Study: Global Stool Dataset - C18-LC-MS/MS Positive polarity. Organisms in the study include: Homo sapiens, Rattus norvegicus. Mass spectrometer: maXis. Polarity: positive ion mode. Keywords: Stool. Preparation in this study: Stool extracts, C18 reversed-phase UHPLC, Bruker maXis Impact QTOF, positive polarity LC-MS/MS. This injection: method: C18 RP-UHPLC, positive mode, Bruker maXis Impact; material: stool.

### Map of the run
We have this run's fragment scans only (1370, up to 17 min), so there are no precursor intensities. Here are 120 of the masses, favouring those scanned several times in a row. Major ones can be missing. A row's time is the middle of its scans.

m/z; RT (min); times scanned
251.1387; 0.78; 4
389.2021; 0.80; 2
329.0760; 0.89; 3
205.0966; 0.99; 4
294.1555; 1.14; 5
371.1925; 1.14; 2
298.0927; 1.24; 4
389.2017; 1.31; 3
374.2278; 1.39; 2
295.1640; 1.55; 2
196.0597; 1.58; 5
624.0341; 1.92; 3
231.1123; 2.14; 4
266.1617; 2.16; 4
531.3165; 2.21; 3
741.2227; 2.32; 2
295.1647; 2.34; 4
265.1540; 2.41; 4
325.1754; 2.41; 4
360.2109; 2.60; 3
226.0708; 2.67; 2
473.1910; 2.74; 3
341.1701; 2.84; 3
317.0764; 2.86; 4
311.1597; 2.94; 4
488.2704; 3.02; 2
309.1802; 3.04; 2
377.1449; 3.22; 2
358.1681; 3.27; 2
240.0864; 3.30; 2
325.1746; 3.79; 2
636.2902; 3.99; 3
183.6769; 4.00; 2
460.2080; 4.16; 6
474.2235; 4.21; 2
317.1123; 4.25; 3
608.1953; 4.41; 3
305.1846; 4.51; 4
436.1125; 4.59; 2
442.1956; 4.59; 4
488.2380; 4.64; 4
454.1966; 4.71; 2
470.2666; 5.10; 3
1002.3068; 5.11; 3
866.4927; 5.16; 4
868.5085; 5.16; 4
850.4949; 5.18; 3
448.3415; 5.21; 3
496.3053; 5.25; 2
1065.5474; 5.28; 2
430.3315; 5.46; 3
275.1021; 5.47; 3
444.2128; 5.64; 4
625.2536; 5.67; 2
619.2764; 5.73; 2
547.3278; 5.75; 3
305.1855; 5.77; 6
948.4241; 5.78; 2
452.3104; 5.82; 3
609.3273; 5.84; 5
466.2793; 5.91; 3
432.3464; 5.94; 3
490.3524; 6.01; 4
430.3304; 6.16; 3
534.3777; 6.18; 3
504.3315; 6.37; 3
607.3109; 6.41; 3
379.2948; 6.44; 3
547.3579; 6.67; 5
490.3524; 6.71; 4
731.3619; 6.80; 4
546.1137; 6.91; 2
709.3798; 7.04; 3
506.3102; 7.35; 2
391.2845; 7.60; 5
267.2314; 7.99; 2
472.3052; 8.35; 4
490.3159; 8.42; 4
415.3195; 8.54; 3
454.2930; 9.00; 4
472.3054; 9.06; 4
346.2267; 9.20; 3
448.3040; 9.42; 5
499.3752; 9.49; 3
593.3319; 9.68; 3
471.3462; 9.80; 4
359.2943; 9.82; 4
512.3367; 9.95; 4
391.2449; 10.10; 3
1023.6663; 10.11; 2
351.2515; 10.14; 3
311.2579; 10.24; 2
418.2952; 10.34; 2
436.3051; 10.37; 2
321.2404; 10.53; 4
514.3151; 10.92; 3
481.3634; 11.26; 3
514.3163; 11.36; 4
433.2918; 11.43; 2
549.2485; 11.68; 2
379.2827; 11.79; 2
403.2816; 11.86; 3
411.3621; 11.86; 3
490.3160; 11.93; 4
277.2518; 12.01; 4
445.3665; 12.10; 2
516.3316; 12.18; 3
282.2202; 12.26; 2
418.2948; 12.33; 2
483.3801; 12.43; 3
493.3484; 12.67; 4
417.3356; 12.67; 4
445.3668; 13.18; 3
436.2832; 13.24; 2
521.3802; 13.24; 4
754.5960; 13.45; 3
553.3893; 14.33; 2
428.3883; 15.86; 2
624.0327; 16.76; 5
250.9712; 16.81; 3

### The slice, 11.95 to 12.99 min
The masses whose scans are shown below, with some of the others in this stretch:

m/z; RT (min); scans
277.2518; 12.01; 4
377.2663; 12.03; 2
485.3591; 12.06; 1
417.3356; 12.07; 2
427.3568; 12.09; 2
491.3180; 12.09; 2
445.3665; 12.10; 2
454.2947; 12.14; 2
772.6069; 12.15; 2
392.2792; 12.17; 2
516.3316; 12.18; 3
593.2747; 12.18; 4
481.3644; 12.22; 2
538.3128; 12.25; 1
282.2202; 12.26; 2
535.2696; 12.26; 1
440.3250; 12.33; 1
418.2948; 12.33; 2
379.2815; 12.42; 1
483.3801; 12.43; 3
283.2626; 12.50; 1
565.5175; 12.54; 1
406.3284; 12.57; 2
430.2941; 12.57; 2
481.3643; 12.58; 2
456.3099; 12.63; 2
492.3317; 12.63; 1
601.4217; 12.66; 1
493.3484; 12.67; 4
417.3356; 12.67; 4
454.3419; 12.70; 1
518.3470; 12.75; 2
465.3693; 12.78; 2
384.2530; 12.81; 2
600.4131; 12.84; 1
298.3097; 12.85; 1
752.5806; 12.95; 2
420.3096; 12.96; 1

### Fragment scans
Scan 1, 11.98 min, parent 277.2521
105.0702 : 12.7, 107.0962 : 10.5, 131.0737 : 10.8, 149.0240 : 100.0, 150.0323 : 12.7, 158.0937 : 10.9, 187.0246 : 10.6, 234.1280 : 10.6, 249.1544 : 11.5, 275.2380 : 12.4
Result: C19H33O+; most likely C19H32O as [M+H]+. No structure assigned. Much of the strong signal is not assigned to this ion.

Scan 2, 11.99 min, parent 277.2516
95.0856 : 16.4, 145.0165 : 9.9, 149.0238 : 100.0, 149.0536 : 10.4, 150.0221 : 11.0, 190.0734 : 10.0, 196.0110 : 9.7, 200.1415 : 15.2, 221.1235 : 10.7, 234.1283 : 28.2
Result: Best ion formula, uncertain: C19H33O+. Much of the strong signal is not assigned to this ion.

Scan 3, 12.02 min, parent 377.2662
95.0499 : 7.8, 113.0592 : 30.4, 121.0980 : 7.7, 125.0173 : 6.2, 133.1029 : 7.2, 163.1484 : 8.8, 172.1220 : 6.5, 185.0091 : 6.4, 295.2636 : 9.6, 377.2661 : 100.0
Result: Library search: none. Ranked ion formulas (unconfirmed): C23H37O4+, score 0.18. Small ions: 163.1484 C12H19+.

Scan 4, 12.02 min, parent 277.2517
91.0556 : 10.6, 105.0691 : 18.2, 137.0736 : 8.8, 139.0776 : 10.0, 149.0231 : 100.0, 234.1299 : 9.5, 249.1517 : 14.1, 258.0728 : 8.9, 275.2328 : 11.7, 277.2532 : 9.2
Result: Best ion formula, uncertain: C19H33O+. This scan alone may not settle the call. Much of the strong signal is not assigned to this ion.

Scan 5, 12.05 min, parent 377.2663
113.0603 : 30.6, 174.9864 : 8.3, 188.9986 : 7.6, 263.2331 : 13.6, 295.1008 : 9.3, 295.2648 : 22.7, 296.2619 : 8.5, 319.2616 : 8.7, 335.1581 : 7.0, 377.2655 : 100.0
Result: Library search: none. No formula scored well.

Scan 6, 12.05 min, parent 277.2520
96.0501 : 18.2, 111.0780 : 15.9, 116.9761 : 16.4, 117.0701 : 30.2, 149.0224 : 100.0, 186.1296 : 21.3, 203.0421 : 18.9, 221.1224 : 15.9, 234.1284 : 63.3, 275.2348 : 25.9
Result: Best ion formula, uncertain: C19H33O+. Much of the strong signal is not assigned to this ion.

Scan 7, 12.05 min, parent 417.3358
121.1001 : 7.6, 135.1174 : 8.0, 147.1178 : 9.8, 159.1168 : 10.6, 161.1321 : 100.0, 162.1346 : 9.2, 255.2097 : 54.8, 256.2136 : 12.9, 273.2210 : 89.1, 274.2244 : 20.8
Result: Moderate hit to Tigogenin, CC1CCC2(OC1)OC1CC3C4CCC5CC(O)CCC5(C)C4CCC3(C)C1C2C; C27H44O3 as [M+H]+. The formula is firmer than the structure.
Assigned peaks: 273.2210 C19H29O+; 255.2097 C19H27+; 161.1321 C12H17+; 159.1168 C12H15+; 121.1001 C9H13+

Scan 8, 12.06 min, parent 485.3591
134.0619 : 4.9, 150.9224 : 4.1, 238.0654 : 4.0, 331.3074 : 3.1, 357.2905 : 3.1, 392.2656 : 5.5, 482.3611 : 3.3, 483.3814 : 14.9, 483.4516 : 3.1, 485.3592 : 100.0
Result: Best ion formula, uncertain: C29H50NaO4+. This ion alone may not settle the call.

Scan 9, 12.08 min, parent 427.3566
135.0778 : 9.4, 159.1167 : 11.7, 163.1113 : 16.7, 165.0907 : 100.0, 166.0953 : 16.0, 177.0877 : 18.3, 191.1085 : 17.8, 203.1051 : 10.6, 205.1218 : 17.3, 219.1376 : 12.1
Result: Composition C29H47O2+; not identified further. (p = 0.94). Class: Prenol lipids.
Assigned peaks: 219.1376 C14H19O2+; 205.1218 C13H17O2+; 203.1051 C13H15O2+; 165.0907 C10H13O2+; 163.1113 C11H15O+; 159.1167 C12H15+

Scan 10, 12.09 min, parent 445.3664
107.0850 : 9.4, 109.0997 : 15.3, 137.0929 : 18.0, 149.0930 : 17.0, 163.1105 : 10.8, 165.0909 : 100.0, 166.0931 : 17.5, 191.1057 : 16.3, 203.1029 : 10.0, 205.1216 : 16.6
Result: Composition C29H49O3+; not identified further. (p = 0.97). Class: Prenol lipids.
Assigned peaks: 205.1216 C13H17O2+; 191.1057 C12H15O2+; 165.0909 C10H13O2+; 163.1105 C11H15O+; 107.0850 C8H11+

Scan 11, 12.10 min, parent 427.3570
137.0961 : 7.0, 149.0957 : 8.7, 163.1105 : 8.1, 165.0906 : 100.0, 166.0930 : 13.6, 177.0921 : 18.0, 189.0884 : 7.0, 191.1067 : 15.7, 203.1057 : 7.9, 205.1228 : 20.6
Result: Composition C29H47O2+; not identified further. This scan alone may not settle the call. (p = 0.96).
Assigned peaks: 203.1057 C13H15O2+; 191.1067 C12H15O2+; 165.0906 C10H13O2+; 163.1105 C11H15O+; 149.0957 C10H13O+; 137.0961 C9H13O+

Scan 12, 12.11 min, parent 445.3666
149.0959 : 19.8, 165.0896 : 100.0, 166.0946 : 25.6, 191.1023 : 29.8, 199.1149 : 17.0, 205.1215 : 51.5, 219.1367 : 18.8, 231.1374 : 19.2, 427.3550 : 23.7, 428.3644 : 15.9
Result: Composition C29H49O3+; not identified further. (p = 0.99). Class: Prenol lipids.
Assigned peaks: 428.3644 C29H48O2+•; 427.3550 C29H47O2+ loss of H2O; 231.1374 C15H19O2+; 219.1367 C14H19O2+; 205.1215 C13H17O2+; 165.0896 C10H13O2+; 149.0959 C10H13O+

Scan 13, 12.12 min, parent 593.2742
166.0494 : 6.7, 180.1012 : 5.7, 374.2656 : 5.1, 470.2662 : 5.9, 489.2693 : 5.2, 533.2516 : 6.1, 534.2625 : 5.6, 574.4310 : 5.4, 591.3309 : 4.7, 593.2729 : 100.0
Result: Best ion formula, uncertain: C35H37N4O5+.

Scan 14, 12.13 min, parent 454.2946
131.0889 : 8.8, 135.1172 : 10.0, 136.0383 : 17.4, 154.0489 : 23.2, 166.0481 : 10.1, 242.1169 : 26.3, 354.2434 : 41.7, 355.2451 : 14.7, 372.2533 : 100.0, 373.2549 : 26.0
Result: Best ion formula, uncertain: C28H40NO4+. (p = 0.58).
Assigned peaks: 372.2533 C23H34NO3+ loss of C5H6O; 354.2434 C23H32NO2+; 242.1169 C15H16NO2+; 154.0489 C7H8NO3+; 136.0383 C7H6NO2+; 135.1172 C10H15+

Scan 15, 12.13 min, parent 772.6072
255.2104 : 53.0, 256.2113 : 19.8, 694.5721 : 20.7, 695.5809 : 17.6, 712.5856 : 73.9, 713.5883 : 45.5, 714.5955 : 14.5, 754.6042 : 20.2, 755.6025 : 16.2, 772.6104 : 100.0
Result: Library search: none. No formula scored well. Neutral losses: C2H4O2 to 712.5856.

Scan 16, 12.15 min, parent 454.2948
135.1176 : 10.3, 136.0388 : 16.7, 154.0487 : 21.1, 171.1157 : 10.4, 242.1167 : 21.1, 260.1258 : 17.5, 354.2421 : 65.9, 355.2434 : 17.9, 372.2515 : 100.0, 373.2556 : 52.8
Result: Best ion formula, uncertain: C28H40NO4+. (p = 0.58).
Assigned peaks: 372.2515 C23H34NO3+ loss of C5H6O; 354.2421 C23H32NO2+; 260.1258 C15H18NO3+; 242.1167 C15H16NO2+; 171.1157 C13H15+; 154.0487 C7H8NO3+; 136.0388 C7H6NO2+

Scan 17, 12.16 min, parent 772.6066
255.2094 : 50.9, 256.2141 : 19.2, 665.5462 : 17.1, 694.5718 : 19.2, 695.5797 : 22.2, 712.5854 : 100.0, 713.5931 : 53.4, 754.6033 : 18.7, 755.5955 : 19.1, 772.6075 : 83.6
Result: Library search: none. No formula scored well. Neutral losses: C2H4O2 to 712.5854.

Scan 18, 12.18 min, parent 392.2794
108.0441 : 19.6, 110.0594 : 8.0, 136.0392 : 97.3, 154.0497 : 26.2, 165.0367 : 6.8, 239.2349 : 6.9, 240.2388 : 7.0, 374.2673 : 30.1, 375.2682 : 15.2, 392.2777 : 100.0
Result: Composition C23H38NO4+; not identified further. (p = 0.95).
Assigned peaks: 392.2777 C23H38NO4+ precursor; 374.2673 C23H36NO3+ loss of H2O; 239.2349 C16H31O+; 154.0497 C7H8NO3+; 136.0392 C7H6NO2+; 110.0594 C6H8NO+; 108.0441 C6H6NO+

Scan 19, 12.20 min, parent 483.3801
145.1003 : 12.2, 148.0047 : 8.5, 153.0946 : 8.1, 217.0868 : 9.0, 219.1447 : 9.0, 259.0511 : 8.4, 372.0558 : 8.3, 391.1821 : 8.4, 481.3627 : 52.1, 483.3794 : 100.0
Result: Best ion formula, uncertain: C30H52NaO3+.

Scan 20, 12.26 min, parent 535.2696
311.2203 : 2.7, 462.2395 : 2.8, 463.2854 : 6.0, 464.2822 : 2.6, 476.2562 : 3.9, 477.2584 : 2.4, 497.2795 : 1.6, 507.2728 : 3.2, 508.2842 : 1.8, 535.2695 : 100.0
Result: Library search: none. No formula scored well. Neutral losses: CO to 507.2728.

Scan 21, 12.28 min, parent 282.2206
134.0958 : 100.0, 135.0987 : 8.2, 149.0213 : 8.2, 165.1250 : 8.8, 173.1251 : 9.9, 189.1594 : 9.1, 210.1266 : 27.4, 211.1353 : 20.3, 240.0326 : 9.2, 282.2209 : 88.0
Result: [M+H]+ of C20H27N; a weak lead is DBDPA, CC(C)(C)c1ccc(Nc2ccc(C(C)(C)C)cc2)cc1 or something close to it. (p = 0.58).
Assigned peaks: 282.2209 C20H28N+ precursor; 211.1353 C15H17N+•; 210.1266 C15H16N+ loss of C5H12; 134.0958 C9H12N+

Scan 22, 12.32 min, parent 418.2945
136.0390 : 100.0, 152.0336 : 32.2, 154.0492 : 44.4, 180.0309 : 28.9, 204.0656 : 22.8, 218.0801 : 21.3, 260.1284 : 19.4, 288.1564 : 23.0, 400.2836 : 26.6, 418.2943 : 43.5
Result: Composition C25H40NO4+; not identified further. (p = 1.00).
Assigned peaks: 418.2943 C25H40NO4+ precursor; 400.2836 C25H38NO3+ loss of H2O; 260.1284 C15H18NO3+; 218.0801 C12H12NO3+; 204.0656 C11H10NO3+; 154.0492 C7H8NO3+; 152.0336 C7H6NO3+; 136.0390 C7H6NO2+

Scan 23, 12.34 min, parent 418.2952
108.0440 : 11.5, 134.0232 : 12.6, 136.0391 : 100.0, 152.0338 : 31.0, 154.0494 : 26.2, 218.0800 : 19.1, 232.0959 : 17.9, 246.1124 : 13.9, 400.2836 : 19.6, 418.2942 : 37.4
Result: Composition C25H40NO4+; not identified further. (p = 1.00). Class: Benzene and substituted derivatives.
Assigned peaks: 418.2942 C25H40NO4+ precursor; 400.2836 C25H38NO3+ loss of H2O; 246.1124 C14H16NO3+; 232.0959 C13H14NO3+; 218.0800 C12H12NO3+; 154.0494 C7H8NO3+; 152.0338 C7H6NO3+; 136.0391 C7H6NO2+; 134.0232 C7H4NO2+; 108.0440 C6H6NO+

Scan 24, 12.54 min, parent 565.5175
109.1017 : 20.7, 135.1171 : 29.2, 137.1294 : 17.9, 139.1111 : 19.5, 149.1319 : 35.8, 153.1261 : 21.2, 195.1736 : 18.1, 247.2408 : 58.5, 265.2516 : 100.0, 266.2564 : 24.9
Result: Composition C36H69O4+; not identified further. (p = 1.00). Class: Fatty Acyls.
Assigned peaks: 265.2516 C18H33O+; 247.2408 C18H31+; 195.1736 C13H23O+; 153.1261 C10H17O+; 149.1319 C11H17+; 139.1111 C9H15O+; 135.1171 C10H15+; 109.1017 C8H13+

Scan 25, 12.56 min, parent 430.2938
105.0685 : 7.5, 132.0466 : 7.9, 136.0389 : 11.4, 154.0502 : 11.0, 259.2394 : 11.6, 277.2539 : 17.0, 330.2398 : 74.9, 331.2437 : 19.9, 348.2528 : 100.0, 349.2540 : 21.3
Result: Best ion formula, uncertain: C26H40NO4+. This scan alone may not settle the call. (p = 0.88).
Assigned peaks: 348.2528 C21H34NO3+ loss of C5H6O; 330.2398 C21H32NO2+; 154.0502 C7H8NO3+; 136.0389 C7H6NO2+

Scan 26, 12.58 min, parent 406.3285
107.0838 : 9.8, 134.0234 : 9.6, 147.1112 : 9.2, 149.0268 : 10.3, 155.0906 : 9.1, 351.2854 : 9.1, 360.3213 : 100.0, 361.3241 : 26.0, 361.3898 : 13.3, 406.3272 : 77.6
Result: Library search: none. No formula scored well. Neutral losses: CH2O2 to 360.3213.

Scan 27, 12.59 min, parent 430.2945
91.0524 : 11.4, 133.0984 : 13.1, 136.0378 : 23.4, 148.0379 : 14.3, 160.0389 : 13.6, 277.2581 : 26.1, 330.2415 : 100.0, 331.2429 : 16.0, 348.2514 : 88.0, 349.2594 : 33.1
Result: Best ion formula, uncertain: C26H40NO4+. (p = 0.89).
Assigned peaks: 349.2594 C21H35NO3+•; 348.2514 C21H34NO3+ loss of C5H6O; 330.2415 C21H32NO2+; 160.0389 C9H6NO2+; 148.0379 C8H6NO2+

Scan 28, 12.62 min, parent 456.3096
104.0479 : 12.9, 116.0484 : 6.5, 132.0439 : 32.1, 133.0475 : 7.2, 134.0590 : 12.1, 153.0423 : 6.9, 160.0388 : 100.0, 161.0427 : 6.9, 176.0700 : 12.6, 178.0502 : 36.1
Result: Composition C28H42NO4+; not identified further. (p = 0.91).
Assigned peaks: 178.0502 C9H8NO3+; 176.0700 C10H10NO2+; 160.0388 C9H6NO2+; 134.0590 C8H8NO+; 132.0439 C8H6NO+; 116.0484 C8H6N+

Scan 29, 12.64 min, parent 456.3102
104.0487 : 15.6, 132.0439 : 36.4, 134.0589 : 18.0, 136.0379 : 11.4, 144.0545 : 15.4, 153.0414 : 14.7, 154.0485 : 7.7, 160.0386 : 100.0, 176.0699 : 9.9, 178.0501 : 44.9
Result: Composition C28H42NO4+; not identified further. (p = 0.91).
Assigned peaks: 178.0501 C9H8NO3+; 176.0699 C10H10NO2+; 160.0386 C9H6NO2+; 154.0485 C7H8NO3+; 153.0414 C7H7NO3+•; 136.0379 C7H6NO2+; 134.0589 C8H8NO+; 132.0439 C8H6NO+; 104.0487 C7H6N+

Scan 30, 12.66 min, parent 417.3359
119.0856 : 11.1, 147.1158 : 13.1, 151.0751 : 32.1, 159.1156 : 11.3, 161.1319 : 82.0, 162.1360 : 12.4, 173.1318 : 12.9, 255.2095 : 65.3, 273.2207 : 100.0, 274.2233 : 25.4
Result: Likely Tigogenin, CC1CCC2(OC1)OC1CC3C4CCC5CC(O)CCC5(C)C4CCC3(C)C1C2C or a close isomer (C27H44O3, [M+H]+). (p = 0.73).
Chance of each structure for C27H44O3 [M+H]+: 37% Tigogenin, CC1CCC2(OC1)OC1CC3C4CCC5CC(O)CCC5(C)C4CCC3(C)C1C2C; 21% CC1CCC2(OC1)OC1CC3C4CCC5CCC(O)CC5(C)C4CCC3(C)C1C2C; 7% CC1CCC2(OC1)OC1CC3C4CCC5CCCCC5(C)C4CC(O)C3(C)C1C2C; 6% CC1=C(CCC(C)CO)OC2CC3C4CCC5CC(O)CCC5(C)C4CCC3(C)C12; 29% none of these
Assigned peaks: 273.2207 C19H29O+; 255.2095 C19H27+; 173.1318 C13H17+; 161.1319 C12H17+; 159.1156 C12H15+; 151.0751 C9H11O2+; 147.1158 C11H15+; 119.0856 C9H11+

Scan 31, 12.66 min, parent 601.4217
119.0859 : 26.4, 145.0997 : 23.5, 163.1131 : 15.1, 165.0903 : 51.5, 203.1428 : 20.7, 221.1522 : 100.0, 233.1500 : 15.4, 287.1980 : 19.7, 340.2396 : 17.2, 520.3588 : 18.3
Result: Best ion formula, uncertain: C40H57O4+. This scan alone may not settle the call. (p = 0.75).
Assigned peaks: 340.2396 C23H32O2+•; 221.1522 C14H21O2+; 203.1428 C14H19O+; 165.0903 C10H13O2+; 119.0859 C9H11+

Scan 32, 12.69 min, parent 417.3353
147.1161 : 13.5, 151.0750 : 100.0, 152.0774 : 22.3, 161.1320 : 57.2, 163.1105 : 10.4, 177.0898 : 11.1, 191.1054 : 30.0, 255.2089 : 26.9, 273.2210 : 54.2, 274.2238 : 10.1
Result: Composition C27H45O3+; not identified further. This scan alone may not settle the call. (p = 0.98).
Chance of each structure for C27H44O3 [M+H]+: 24% Tigogenin, CC1CCC2(OC1)OC1CC3C4CCC5CC(O)CCC5(C)C4CCC3(C)C1C2C; 16% CC1=C(CCC(C)CO)OC2CC3C4CCC5CC(O)CCC5(C)C4CCC3(C)C12; 6% CC1CCC2(OC1)OC1CC3C4CCC5CCC(O)CC5(C)C4CCC3(C)C1C2C; 6% CC1CCC2(OC1)OC1CC3C4CCC5CCCCC5(C)C4CC(O)C3(C)C1C2C; 4% CC1COC2(CC3C(CC4C5CCC6CC(O)CCC6(C)C5CCC34C)O2)C(C)C1; 44% none of these
Assigned peaks: 273.2210 C19H29O+; 255.2089 C19H27+; 191.1054 C12H15O2+; 177.0898 C11H13O2+; 163.1105 C11H15O+; 161.1320 C12H17+; 151.0750 C9H11O2+; 147.1161 C11H15+

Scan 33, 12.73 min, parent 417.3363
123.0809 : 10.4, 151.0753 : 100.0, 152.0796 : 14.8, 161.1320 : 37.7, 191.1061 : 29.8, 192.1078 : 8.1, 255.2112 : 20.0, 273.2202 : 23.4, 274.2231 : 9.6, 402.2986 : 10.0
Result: Composition C27H45O3+; not identified further. This scan alone may not settle the call. (p = 0.93).
Chance of each structure for C27H44O3 [M+H]+: 21% Tigogenin, CC1CCC2(OC1)OC1CC3C4CCC5CC(O)CCC5(C)C4CCC3(C)C1C2C; 15% CC1=C(CCC(C)CO)OC2CC3C4CCC5CC(O)CCC5(C)C4CCC3(C)C12; 6% CC1CCC2(OC1)OC1CC3C4CCC5CCC(O)CC5(C)C4CCC3(C)C1C2C; 5% CC1CCC2(OC1)OC1CC3C4CCC5CCCCC5(C)C4CC(O)C3(C)C1C2C; 3% CC1COC2(CC3C(CC4C5CCC6CC(O)CCC6(C)C5CCC34C)O2)C(C)C1; 50% none of these
Assigned peaks: 273.2202 C19H29O+; 255.2112 C19H27+; 191.1061 C12H15O2+; 161.1320 C12H17+; 151.0753 C9H11O2+; 123.0809 C8H11O+

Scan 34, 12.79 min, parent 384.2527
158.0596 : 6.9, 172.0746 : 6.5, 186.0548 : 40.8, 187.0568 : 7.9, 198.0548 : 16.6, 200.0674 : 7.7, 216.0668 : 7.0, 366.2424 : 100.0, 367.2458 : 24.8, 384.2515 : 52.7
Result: Best ion formula, uncertain: C24H34NO3+. (p = 0.65).
Assigned peaks: 384.2515 C24H34NO3+ precursor; 366.2424 C24H32NO2+ loss of H2O; 198.0548 C12H8NO2+; 186.0548 C11H8NO2+; 172.0746 C11H10NO+; 158.0596 C10H8NO+

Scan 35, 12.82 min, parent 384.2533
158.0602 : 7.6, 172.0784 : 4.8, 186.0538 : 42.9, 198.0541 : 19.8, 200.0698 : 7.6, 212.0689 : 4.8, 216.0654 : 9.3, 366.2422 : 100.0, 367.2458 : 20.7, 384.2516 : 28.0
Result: Best ion formula, uncertain: C24H34NO3+. (p = 0.65).
Assigned peaks: 384.2516 C24H34NO3+ precursor; 366.2422 C24H32NO2+ loss of H2O; 216.0654 C12H10NO3+; 212.0689 C13H10NO2+; 200.0698 C12H10NO2+; 198.0541 C12H8NO2+; 186.0538 C11H8NO2+; 158.0602 C10H8NO+

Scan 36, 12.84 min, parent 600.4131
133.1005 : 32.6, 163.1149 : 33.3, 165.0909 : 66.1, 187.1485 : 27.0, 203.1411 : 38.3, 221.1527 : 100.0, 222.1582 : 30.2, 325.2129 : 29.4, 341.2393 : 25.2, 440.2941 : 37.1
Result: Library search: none. No formula scored well. Small ions: 133.1005 C10H13+.

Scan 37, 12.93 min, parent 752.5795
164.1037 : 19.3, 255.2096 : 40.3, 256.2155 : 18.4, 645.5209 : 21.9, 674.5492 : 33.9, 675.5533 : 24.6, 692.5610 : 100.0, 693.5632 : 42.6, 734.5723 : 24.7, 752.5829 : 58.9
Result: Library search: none. No formula scored well.

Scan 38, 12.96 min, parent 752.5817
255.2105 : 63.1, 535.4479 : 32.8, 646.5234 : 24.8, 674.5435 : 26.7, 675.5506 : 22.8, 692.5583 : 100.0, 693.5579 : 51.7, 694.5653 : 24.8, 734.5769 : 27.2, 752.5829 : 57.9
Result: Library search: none. No formula scored well. Neutral losses: C2H4O2 to 692.5583.

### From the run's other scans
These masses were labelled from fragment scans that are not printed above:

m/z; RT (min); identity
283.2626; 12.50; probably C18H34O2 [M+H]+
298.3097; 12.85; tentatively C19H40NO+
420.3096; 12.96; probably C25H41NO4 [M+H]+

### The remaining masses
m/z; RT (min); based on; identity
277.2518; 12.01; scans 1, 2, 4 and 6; probably C19H32O [M+H]+ (the spectrum may be mixed)
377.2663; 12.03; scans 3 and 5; unknown
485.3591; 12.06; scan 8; tentatively C29H50NaO4+
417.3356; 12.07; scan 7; tentatively Tigogenin or an isomer, C27H44O3 [M+H]+
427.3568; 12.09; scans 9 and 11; C29H47O2+
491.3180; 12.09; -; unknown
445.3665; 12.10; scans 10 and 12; C29H49O3+
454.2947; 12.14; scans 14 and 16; tentatively C28H40NO4+
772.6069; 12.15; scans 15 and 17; unknown
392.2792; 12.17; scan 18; C23H38NO4+
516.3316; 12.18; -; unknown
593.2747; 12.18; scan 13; tentatively C35H37N4O5+
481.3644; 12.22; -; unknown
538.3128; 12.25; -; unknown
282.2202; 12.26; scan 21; tentatively DBDPA or an isomer, C20H27N [M+H]+, usually a lab contaminant
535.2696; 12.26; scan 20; unknown
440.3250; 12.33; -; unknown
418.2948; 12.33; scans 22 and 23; C25H40NO4+
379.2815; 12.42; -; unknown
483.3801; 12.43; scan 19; tentatively C30H52NaO3+
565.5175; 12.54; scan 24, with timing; probably [2M+H]+ of the molecule that gives 283.2626 (C18H34O2)
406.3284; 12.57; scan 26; unknown
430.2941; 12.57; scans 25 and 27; tentatively C26H40NO4+
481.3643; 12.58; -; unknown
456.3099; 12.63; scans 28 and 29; C28H42NO4+
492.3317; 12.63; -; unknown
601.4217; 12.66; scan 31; tentatively C40H57O4+
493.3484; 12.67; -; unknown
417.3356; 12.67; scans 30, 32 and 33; likely Tigogenin or an isomer, C27H44O3 [M+H]+
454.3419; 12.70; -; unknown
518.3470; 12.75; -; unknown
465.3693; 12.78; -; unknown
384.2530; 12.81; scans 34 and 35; tentatively C24H34NO3+
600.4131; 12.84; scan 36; unknown
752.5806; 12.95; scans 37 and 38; unknown

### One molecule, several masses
- At 12.50 min, 2 masses probably come from one molecule, C18H34O2: 283.2626 [M+H]+ and 565.5175 [2M+H]+.